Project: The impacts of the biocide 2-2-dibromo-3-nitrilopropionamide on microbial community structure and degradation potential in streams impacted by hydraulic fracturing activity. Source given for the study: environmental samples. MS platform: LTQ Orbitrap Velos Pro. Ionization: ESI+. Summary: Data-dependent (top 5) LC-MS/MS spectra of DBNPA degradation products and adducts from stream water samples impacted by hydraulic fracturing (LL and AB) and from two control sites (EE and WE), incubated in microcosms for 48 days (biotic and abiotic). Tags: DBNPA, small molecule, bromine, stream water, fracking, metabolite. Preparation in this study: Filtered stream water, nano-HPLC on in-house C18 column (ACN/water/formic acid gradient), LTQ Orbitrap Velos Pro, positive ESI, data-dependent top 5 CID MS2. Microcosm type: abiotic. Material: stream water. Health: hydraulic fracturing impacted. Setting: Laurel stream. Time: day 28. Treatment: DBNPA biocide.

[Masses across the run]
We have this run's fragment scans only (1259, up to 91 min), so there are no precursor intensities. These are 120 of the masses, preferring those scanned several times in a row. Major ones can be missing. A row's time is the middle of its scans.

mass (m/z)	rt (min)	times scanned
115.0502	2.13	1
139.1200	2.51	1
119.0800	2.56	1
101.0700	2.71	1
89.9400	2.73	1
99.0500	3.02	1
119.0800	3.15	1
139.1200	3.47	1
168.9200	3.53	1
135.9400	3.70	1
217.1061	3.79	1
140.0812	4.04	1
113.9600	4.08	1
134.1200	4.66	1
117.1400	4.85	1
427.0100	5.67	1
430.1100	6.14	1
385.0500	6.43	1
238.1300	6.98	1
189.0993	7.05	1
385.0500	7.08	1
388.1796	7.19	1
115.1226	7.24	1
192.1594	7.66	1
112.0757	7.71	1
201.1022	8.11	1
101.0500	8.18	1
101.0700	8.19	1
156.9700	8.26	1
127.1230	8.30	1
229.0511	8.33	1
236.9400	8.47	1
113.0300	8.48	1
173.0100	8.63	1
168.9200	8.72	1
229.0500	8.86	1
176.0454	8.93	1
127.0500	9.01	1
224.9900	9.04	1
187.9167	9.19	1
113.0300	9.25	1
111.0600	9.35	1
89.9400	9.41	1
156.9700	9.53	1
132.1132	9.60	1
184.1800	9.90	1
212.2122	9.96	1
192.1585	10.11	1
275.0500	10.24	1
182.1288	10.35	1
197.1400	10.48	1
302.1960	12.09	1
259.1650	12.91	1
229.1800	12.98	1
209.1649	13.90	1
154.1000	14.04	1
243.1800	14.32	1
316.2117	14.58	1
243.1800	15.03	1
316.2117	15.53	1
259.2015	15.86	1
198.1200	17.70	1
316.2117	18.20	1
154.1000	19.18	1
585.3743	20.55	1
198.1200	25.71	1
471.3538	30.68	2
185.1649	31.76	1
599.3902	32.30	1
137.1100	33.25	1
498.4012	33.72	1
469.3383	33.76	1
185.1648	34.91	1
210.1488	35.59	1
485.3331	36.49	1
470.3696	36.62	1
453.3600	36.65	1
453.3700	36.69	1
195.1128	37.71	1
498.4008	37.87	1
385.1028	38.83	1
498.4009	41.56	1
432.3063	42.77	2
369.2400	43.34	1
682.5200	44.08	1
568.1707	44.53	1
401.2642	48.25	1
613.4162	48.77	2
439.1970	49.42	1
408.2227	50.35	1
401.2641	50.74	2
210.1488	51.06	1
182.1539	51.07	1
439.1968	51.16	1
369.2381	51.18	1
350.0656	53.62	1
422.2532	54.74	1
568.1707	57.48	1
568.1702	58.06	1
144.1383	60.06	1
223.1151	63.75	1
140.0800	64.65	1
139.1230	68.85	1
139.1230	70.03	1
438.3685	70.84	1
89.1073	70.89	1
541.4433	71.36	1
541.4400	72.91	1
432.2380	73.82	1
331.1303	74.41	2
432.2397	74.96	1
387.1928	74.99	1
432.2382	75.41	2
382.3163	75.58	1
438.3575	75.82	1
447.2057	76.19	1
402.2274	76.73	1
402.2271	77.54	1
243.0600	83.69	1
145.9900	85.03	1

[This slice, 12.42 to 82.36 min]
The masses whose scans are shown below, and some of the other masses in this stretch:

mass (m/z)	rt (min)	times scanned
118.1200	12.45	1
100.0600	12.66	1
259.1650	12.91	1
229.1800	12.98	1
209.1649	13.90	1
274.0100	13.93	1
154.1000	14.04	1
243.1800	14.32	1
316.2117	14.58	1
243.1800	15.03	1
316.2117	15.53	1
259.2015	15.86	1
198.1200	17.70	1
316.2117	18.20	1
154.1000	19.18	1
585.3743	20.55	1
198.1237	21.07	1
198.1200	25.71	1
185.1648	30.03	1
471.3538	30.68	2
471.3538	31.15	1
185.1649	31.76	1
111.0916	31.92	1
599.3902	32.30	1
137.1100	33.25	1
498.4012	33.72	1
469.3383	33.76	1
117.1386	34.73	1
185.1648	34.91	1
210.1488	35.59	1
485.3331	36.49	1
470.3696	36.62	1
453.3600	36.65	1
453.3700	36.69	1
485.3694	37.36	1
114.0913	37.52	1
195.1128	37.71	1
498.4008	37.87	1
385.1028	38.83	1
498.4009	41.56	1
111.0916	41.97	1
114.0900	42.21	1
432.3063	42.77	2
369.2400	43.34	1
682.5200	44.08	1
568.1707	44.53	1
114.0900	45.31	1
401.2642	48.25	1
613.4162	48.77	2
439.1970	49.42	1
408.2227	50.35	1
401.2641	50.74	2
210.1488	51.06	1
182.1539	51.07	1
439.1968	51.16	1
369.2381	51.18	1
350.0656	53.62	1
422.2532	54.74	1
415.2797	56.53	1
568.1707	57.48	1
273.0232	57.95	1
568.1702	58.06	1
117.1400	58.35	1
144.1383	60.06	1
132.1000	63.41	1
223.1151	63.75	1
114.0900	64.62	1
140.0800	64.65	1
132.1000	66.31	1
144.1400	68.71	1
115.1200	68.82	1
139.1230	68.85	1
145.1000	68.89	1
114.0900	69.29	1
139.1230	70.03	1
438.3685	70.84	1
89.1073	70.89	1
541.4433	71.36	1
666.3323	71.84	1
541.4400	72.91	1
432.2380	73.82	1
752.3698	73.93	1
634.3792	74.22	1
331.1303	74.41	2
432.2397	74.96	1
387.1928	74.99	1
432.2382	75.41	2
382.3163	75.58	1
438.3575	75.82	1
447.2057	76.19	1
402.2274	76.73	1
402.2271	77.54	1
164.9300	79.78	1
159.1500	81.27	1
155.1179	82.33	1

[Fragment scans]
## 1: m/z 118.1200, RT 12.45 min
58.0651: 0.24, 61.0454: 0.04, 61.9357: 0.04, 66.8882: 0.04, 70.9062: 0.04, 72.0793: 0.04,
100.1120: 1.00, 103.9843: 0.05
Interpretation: Fragments with one fitting formula: 58.0651 C3H8N+. No confident formula. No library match.

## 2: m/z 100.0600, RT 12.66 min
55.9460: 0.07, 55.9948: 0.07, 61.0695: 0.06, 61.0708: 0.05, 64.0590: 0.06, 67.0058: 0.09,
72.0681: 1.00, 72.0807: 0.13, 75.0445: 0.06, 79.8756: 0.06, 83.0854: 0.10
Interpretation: No confident formula. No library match.

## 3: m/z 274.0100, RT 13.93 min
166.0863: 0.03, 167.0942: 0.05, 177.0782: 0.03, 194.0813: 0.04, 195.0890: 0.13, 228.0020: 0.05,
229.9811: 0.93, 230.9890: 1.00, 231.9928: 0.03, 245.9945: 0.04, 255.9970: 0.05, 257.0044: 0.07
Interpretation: Tentative formulas, best first: C14H9ClNOS+ 0.11. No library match.

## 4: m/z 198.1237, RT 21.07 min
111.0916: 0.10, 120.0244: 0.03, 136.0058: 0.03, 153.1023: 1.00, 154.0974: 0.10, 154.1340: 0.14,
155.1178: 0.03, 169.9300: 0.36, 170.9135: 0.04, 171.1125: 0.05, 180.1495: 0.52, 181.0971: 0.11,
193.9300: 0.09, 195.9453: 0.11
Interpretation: Ion formula C9H16N3O2+; adduct and structure open. (p = 0.94).
Annotated peaks:
- m/z 181.0971 C9H13N2O2+ (NH3 lost)
- m/z 171.1125 C8H15N2O2+ (HCN lost)
- m/z 154.1340 C8H16N3+ (CO2 lost)
- m/z 154.0974 C7H12N3O+ (C2H4O lost)
- m/z 153.1023 C8H13N2O+ (CH3NO lost)
- m/z 111.0916 C6H11N2+ (C3H5NO2 lost)

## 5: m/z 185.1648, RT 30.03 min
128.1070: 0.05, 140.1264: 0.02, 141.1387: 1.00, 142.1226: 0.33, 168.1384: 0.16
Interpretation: Ion formula C10H21N2O+; adduct and structure open. (p = 0.99).
Annotated peaks:
- m/z 168.1384 C10H18NO+ (NH3 lost)
- m/z 142.1226 C8H16NO+ (C2H5N lost)
- m/z 141.1387 C8H17N2+ (C2H4O lost)
- m/z 128.1070 C7H14NO+ (C3H7N lost)

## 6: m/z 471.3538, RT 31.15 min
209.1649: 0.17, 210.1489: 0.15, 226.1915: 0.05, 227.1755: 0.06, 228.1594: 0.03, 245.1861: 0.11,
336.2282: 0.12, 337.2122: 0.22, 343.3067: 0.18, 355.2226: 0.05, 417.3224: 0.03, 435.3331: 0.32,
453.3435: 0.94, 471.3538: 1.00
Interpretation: [M+H]+ of C24H46N4O5, probably NCCCCCCNC(=O)CCCCC(=O)NCCCCCCNC(=O)CCCCC(=O)O. (p = 0.75). Likely class: Fatty Acyls.
Annotated peaks:
- m/z 471.3538 C24H47N4O5+ (precursor)
- m/z 453.3435 C24H45N4O4+ (H2O lost)
- m/z 435.3331 C24H43N4O3+ (2 H2O lost)
- m/z 355.2226 C18H31N2O5+
- m/z 343.3067 C18H39N4O2+
- m/z 336.2282 C20H32O4+•
- m/z 245.1861 C12H25N2O3+
- m/z 227.1755 C12H23N2O2+
- m/z 226.1915 C12H24N3O+
- m/z 210.1489 C12H20NO2+
- m/z 209.1649 C12H21N2O+
Structure candidates for C24H46N4O5 [M+H]+, most likely first:
- NCCCCCCNC(=O)CCCCC(=O)NCCCCCCNC(=O)CCCCC(=O)O (75%)
- none of these (25%)

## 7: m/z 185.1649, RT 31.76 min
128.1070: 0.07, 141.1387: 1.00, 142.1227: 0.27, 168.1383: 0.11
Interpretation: Ion formula C10H21N2O+; adduct and structure open. (p = 0.99).
Annotated peaks:
- m/z 168.1383 C10H18NO+ (NH3 lost)
- m/z 142.1227 C8H16NO+ (C2H5N lost)
- m/z 141.1387 C8H17N2+ (C2H4O lost)
- m/z 128.1070 C7H14NO+ (C3H7N lost)

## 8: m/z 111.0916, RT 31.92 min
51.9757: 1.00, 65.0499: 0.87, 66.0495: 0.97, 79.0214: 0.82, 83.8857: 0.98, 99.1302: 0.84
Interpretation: Ion formula C6H11N2+; adduct and structure open. Some main peaks are unassigned, so the spectrum may be mixed.

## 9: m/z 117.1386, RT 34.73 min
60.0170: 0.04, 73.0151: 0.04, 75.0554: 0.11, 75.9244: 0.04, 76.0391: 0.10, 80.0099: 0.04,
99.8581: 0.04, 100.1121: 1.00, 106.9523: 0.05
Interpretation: Likely formula C6H16N2 ([M+H]+, ion C6H17N2+). This scan alone may not settle the call. (p = 0.84).
Annotated peaks:
- m/z 100.1121 C6H14N+ (NH3 lost)
Structure candidates for C6H16N2 [M+H]+, most likely first:
- 1,6-Hexanediamine, NCCCCCCN (35%)
- 2-ethylbutane-1,3-diamine, CCC(CN)C(C)N (5%)
- N',N'-diethylethane-1,2-diamine, CCN(CC)CCN (4%)
- none of these (56%)

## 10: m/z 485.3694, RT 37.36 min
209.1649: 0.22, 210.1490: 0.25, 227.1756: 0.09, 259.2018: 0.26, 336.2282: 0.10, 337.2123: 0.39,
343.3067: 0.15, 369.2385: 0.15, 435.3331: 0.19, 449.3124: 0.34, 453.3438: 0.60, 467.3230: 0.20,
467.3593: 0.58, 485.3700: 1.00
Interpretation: Likely formula C25H48N4O5 ([M+H]+, ion C25H49N4O5+). (p = 0.97).
Annotated peaks:
- m/z 485.3700 C25H49N4O5+ (precursor)
- m/z 467.3593 C25H47N4O4+ (H2O lost)
- m/z 453.3438 C24H45N4O4+ (CH4O lost)
- m/z 435.3331 C24H43N4O3+
- m/z 369.2385 C19H33N2O5+
- m/z 343.3067 C18H39N4O2+
- m/z 336.2282 C20H32O4+•
- m/z 259.2018 C13H27N2O3+
- m/z 227.1756 C12H23N2O2+
- m/z 210.1490 C12H20NO2+
- m/z 209.1649 C12H21N2O+

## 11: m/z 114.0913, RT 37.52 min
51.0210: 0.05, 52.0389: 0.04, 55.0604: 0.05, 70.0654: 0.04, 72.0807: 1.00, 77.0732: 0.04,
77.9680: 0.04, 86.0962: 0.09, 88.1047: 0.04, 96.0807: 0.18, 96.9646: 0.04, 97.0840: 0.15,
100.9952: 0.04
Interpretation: Best ion formula, uncertain: C6H12NO+. This spectrum alone may not be enough to confirm it. (p = 0.84).
Annotated peaks:
- m/z 96.0807 C6H10N+ (H2O lost)
- m/z 86.0962 C5H12N+ (CO lost)
- m/z 72.0807 C4H10N+ (C2H2O lost)
- m/z 70.0654 C4H8N+ (C2H4O lost)

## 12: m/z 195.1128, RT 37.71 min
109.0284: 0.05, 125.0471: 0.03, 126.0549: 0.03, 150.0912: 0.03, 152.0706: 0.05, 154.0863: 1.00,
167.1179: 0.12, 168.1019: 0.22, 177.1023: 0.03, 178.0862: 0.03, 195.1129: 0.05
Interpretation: Ion formula C10H15N2O2+; adduct and structure open. (p = 0.99).
Annotated peaks:
- m/z 195.1129 C10H15N2O2+ (precursor)
- m/z 168.1019 C9H14NO2+ (HCN lost)
- m/z 167.1179 C9H15N2O+ (CO lost)
- m/z 154.0863 C8H12NO2+ (C2H3N lost)
- m/z 152.0706 C8H10NO2+ (C2H5N lost)
- m/z 109.0284 C6H5O2+ (C4H10N2 lost)

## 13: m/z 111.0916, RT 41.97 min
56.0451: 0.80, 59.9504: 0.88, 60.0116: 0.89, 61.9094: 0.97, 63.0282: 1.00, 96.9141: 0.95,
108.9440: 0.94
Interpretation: Best ion formula, uncertain: C6H11N2+. Some main peaks are unassigned, so the spectrum may be mixed.

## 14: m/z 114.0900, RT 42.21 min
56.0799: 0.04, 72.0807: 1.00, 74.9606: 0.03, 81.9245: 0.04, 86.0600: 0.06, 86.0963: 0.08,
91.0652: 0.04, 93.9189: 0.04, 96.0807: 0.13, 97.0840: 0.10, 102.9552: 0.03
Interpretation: Precursor loses H2O to 96.0807, C2H2O to 72.0807. Fragments with one fitting formula: 96.0807 C6H10N+, 86.0963 C5H12N+, 86.0600 C4H8NO+, 72.0807 C4H10N+. No confident formula. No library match.

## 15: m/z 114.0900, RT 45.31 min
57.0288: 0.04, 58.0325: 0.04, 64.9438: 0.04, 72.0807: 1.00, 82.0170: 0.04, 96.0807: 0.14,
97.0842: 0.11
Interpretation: Precursor loses H2O to 96.0807, C2H2O to 72.0807. Fragments with one fitting formula: 96.0807 C6H10N+, 72.0807 C4H10N+. No confident formula. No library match.

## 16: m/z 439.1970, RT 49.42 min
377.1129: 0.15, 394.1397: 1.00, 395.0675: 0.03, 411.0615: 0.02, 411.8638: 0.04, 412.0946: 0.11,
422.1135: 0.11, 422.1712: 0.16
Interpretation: Ion formula C23H27N4O5+; adduct and structure open. (p = 0.91).
Annotated peaks:
- m/z 422.1712 C23H24N3O5+ (NH3 lost)
- m/z 394.1397 C21H20N3O5+ (C2H7N lost)

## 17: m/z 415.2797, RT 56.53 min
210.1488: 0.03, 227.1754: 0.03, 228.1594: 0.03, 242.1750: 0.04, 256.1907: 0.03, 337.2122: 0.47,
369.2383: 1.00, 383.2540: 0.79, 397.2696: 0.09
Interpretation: Likely formula C21H38N2O6 ([M+H]+, ion C21H39N2O6+). (p = 1.00). Likely class: Fatty Acyls.
Annotated peaks:
- m/z 397.2696 C21H37N2O5+ (H2O lost)
- m/z 383.2540 C20H35N2O5+ (CH4O lost)
- m/z 369.2383 C19H33N2O5+ (C2H6O lost)
- m/z 337.2122 C18H29N2O4+

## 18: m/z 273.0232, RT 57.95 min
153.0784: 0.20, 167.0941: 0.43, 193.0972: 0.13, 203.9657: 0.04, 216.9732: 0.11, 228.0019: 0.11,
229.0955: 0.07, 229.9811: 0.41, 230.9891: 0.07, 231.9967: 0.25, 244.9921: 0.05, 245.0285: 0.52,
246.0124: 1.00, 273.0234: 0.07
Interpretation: Precursor loses HCN to 246.0124, CO to 245.0285, CH3NO to 228.0019. Tentative formulas, best first: C10H14BrN2O2+ 0.44. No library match.

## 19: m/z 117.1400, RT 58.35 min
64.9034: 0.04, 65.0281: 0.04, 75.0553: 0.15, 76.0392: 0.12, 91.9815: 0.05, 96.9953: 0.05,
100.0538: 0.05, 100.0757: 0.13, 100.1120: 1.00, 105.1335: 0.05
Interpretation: Fragments with one fitting formula: 100.1120 C6H14N+. No confident formula. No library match.

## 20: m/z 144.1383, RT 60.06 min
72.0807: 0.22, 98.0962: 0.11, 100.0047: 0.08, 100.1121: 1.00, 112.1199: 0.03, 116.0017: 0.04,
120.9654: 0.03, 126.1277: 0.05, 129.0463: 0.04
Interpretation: Likely formula C8H17NO ([M+H]+, ion C8H18NO+). (p = 0.90).
Annotated peaks:
- m/z 126.1277 C8H16N+ (H2O lost)
- m/z 100.1121 C6H14N+ (C2H4O lost)
- m/z 98.0962 C6H12N+ (C2H6O lost)
- m/z 72.0807 C4H10N+ (C4H8O lost)
Structure candidates for C8H17NO [M+H]+, most likely first:
- 3-(diethylamino)butan-2-one, CCN(CC)C(C)C(C)=O (12%)
- 2-ethenoxy-N,N-diethylethanamine, C=COCCN(CC)CC (3%)
- none of these (85%)

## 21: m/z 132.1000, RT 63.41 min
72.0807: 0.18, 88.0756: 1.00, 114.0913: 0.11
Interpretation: Fragments with one fitting formula: 88.0756 C4H10NO+, 72.0807 C4H10N+. No confident formula. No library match.

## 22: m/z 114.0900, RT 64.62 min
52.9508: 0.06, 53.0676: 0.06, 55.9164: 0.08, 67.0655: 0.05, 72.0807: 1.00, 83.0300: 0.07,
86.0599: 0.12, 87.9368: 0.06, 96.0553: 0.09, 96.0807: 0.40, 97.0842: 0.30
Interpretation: Precursor loses H2O to 96.0807, C2H4 to 86.0599, C2H2O to 72.0807. Fragments with one fitting formula: 96.0807 C6H10N+, 86.0599 C4H8NO+, 72.0807 C4H10N+. No confident formula. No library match.

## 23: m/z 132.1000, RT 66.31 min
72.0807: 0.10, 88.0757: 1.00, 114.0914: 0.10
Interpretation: Fragments with one fitting formula: 88.0757 C4H10NO+, 72.0807 C4H10N+. No confident formula. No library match.

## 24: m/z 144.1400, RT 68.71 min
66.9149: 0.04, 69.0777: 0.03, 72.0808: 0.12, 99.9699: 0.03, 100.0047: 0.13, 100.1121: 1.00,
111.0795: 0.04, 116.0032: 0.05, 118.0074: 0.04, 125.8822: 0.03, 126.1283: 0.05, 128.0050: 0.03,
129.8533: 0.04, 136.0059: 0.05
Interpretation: Fragments with one fitting formula: 126.1283 C8H16N+, 100.1121 C6H14N+, 72.0808 C4H10N+. No confident formula. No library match.

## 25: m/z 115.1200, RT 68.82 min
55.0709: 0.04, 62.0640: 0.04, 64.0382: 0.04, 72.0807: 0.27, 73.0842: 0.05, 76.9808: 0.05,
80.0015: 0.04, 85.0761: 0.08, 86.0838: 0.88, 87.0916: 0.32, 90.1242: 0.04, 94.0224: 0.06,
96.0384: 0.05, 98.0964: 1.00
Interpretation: No confident formula. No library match.

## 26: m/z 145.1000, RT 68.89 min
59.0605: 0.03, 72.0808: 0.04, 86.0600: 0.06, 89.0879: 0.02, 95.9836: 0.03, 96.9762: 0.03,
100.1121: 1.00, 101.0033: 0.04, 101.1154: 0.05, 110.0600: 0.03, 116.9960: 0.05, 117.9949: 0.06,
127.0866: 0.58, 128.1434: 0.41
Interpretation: No confident formula. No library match.

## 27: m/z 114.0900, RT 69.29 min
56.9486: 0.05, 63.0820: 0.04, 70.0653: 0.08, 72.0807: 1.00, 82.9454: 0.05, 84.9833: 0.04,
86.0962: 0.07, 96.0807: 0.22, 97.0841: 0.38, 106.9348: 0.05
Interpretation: Precursor loses H2O to 96.0807, C2H2O to 72.0807. Fragments with one fitting formula: 96.0807 C6H10N+, 86.0962 C5H12N+, 72.0807 C4H10N+, 70.0653 C4H8N+. No confident formula. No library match.

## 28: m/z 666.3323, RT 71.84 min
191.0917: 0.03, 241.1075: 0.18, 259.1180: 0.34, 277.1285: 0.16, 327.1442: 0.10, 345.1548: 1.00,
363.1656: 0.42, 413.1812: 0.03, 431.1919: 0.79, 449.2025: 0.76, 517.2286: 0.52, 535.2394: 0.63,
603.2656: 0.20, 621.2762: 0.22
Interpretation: Likely formula C30H48O15 ([M+NH4]+, ion C30H52NO15+). (p = 0.91). Likely class: Carboxylic acids and derivatives.
Annotated peaks:
- m/z 621.2762 C28H45O15+ (C2H7N lost)
- m/z 603.2656 C28H43O14+
- m/z 535.2394 C24H39O13+
- m/z 517.2286 C24H37O12+
- m/z 449.2025 C20H33O11+
- m/z 431.1919 C20H31O10+
- m/z 363.1656 C16H27O9+
- m/z 345.1548 C16H25O8+
- m/z 327.1442 C16H23O7+
- m/z 277.1285 C12H21O7+
- m/z 259.1180 C12H19O6+
- m/z 241.1075 C12H17O5+
Structure candidates for C30H48O15 [M+NH4]+, most likely first:
- CCOC(=O)CC(C)OC(=O)CC(C)OC(=O)CC(C)OC(=O)CC(C)OC(=O)CC(C)OC(=O)CC(C)OC(=O)CC(C)O (in silico) (17%)
- none of these (83%)

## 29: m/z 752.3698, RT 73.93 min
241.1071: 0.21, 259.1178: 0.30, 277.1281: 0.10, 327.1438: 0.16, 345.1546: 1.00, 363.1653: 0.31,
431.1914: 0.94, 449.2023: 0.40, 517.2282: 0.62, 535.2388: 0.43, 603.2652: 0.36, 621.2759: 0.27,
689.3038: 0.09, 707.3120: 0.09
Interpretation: Likely formula C34H54O17 ([M+NH4]+, ion C34H58NO17+). (p = 0.92). Likely class: Carboxylic acids and derivatives.
Annotated peaks:
- m/z 707.3120 C32H51O17+ (C2H7N lost)
- m/z 689.3038 C32H49O16+
- m/z 621.2759 C28H45O15+
- m/z 603.2652 C28H43O14+
- m/z 535.2388 C24H39O13+
- m/z 517.2282 C24H37O12+
- m/z 449.2023 C20H33O11+
- m/z 431.1914 C20H31O10+
- m/z 363.1653 C16H27O9+
- m/z 345.1546 C16H25O8+
- m/z 327.1438 C16H23O7+
- m/z 277.1281 C12H21O7+
- m/z 259.1178 C12H19O6+
- m/z 241.1071 C12H17O5+
Structure candidates for C34H54O17 [M+NH4]+, most likely first:
- CCOC(=O)CC(C)OC(=O)CC(C)OC(=O)CC(C)OC(=O)CC(C)OC(=O)CC(C)OC(=O)CC(C)OC(=O)CC(C)OC(=O)CC(C)O (in silico) (16%)
- none of these (84%)

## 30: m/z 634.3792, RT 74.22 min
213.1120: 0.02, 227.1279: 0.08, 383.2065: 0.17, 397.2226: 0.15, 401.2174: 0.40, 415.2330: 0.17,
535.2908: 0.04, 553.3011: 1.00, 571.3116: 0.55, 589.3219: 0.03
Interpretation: Best ion formula, uncertain: C31H56NO12+. (p = 0.62).
Annotated peaks:
- m/z 571.3116 C29H47O11+
- m/z 553.3011 C29H45O10+
- m/z 535.2908 C29H43O9+
- m/z 415.2330 C21H35O8+
- m/z 401.2174 C20H33O8+
- m/z 397.2226 C21H33O7+
- m/z 383.2065 C20H31O7+
- m/z 227.1279 C12H19O4+

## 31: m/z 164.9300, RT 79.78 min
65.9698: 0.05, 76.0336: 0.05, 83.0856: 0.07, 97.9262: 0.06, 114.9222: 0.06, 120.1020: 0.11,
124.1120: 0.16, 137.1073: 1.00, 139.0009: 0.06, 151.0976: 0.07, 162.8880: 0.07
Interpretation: No confident formula. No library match.

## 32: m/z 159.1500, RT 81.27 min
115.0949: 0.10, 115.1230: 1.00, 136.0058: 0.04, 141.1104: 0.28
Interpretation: Likely formula C8H18N2O ([M+H]+, ion C8H19N2O+). (p = 0.77).
Annotated peaks:
- m/z 115.1230 C6H15N2+ (C2H4O lost)

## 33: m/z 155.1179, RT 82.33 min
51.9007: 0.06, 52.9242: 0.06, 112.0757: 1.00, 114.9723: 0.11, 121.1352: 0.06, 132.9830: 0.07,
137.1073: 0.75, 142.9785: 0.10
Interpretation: Likely formula C8H14N2O ([M+H]+, ion C8H15N2O+). (p = 0.75).
Annotated peaks:
- m/z 137.1073 C8H13N2+ (H2O lost)
- m/z 112.0757 C6H10NO+ (C2H5N lost)

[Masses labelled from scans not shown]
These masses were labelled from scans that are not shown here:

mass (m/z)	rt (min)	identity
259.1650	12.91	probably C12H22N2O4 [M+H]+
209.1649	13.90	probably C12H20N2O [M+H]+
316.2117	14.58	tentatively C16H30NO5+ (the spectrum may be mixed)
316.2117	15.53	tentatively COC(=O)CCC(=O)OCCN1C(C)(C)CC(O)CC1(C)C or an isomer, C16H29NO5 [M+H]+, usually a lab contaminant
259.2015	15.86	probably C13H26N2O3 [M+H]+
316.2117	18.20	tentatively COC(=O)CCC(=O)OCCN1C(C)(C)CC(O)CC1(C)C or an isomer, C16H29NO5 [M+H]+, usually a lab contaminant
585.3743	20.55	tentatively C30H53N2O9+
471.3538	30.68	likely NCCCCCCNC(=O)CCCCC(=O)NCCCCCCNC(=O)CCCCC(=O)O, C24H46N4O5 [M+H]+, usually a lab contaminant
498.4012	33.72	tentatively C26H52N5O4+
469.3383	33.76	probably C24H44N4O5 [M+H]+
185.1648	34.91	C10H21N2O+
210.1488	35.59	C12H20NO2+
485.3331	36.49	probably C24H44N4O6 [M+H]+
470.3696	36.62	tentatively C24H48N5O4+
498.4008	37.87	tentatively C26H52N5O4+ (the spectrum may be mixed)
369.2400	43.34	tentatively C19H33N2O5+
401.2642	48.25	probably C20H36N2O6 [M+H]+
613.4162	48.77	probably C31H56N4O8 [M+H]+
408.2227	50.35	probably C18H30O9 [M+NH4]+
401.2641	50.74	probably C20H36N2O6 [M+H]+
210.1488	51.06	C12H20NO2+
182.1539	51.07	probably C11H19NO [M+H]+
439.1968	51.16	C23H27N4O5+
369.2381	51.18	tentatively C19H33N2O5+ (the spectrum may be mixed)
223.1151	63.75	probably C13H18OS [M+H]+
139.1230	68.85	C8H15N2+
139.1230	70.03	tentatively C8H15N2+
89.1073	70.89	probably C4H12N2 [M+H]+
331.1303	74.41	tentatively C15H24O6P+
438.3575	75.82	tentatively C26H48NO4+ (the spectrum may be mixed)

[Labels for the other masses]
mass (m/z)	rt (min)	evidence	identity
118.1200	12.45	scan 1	unassigned
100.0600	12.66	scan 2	unassigned
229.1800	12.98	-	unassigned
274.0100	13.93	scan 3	unassigned
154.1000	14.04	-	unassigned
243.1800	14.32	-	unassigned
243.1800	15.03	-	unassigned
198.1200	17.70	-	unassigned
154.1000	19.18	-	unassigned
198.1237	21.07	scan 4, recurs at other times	C9H16N3O2+ (perhaps background, or a peak's tail)
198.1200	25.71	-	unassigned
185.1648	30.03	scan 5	C10H21N2O+
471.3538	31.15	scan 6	likely NCCCCCCNC(=O)CCCCC(=O)NCCCCCCNC(=O)CCCCC(=O)O, C24H46N4O5 [M+H]+, usually a lab contaminant
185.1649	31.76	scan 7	C10H21N2O+
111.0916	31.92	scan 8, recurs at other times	probably C6H11N2+ (the spectrum may be mixed) (perhaps background, or a peak's tail)
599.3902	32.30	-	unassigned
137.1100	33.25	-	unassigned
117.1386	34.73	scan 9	probably C6H16N2 [M+H]+
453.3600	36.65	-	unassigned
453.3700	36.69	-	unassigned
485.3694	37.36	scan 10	probably C25H48N4O5 [M+H]+
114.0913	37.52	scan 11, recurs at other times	tentatively C6H12NO+ (perhaps background, or a peak's tail)
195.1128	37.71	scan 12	C10H15N2O2+
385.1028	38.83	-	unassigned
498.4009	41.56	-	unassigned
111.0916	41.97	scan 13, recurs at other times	tentatively C6H11N2+ (the spectrum may be mixed) (perhaps background, or a peak's tail)
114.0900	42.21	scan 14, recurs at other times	unassigned (perhaps background, or a peak's tail)
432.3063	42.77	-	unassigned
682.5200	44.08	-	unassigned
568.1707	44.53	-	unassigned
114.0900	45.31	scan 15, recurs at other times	unassigned (perhaps background, or a peak's tail)
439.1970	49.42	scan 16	C23H27N4O5+
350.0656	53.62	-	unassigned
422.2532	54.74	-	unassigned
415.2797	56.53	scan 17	probably C21H38N2O6 [M+H]+
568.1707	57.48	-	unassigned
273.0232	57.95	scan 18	unassigned
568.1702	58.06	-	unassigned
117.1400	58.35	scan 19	unassigned
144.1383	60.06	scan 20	probably C8H17NO [M+H]+
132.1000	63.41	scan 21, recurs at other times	unassigned (perhaps background, or a peak's tail)
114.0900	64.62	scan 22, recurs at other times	unassigned (perhaps background, or a peak's tail)
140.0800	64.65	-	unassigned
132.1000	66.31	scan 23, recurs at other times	unassigned (perhaps background, or a peak's tail)
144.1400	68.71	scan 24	unassigned
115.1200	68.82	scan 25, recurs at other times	unassigned (perhaps background, or a peak's tail)
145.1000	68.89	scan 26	unassigned
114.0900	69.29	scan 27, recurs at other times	unassigned (perhaps background, or a peak's tail)
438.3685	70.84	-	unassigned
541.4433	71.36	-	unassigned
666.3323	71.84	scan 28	probably C30H48O15 [M+NH4]+
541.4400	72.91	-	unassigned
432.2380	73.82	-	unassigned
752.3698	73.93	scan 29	probably C34H54O17 [M+NH4]+
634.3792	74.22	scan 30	tentatively C31H56NO12+
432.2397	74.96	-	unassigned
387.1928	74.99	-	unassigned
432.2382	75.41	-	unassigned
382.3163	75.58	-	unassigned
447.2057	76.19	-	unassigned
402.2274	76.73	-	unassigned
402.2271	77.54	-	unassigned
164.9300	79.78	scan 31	unassigned
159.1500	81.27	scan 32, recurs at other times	probably C8H18N2O [M+H]+ (perhaps background, or a peak's tail)
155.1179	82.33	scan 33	probably C8H14N2O [M+H]+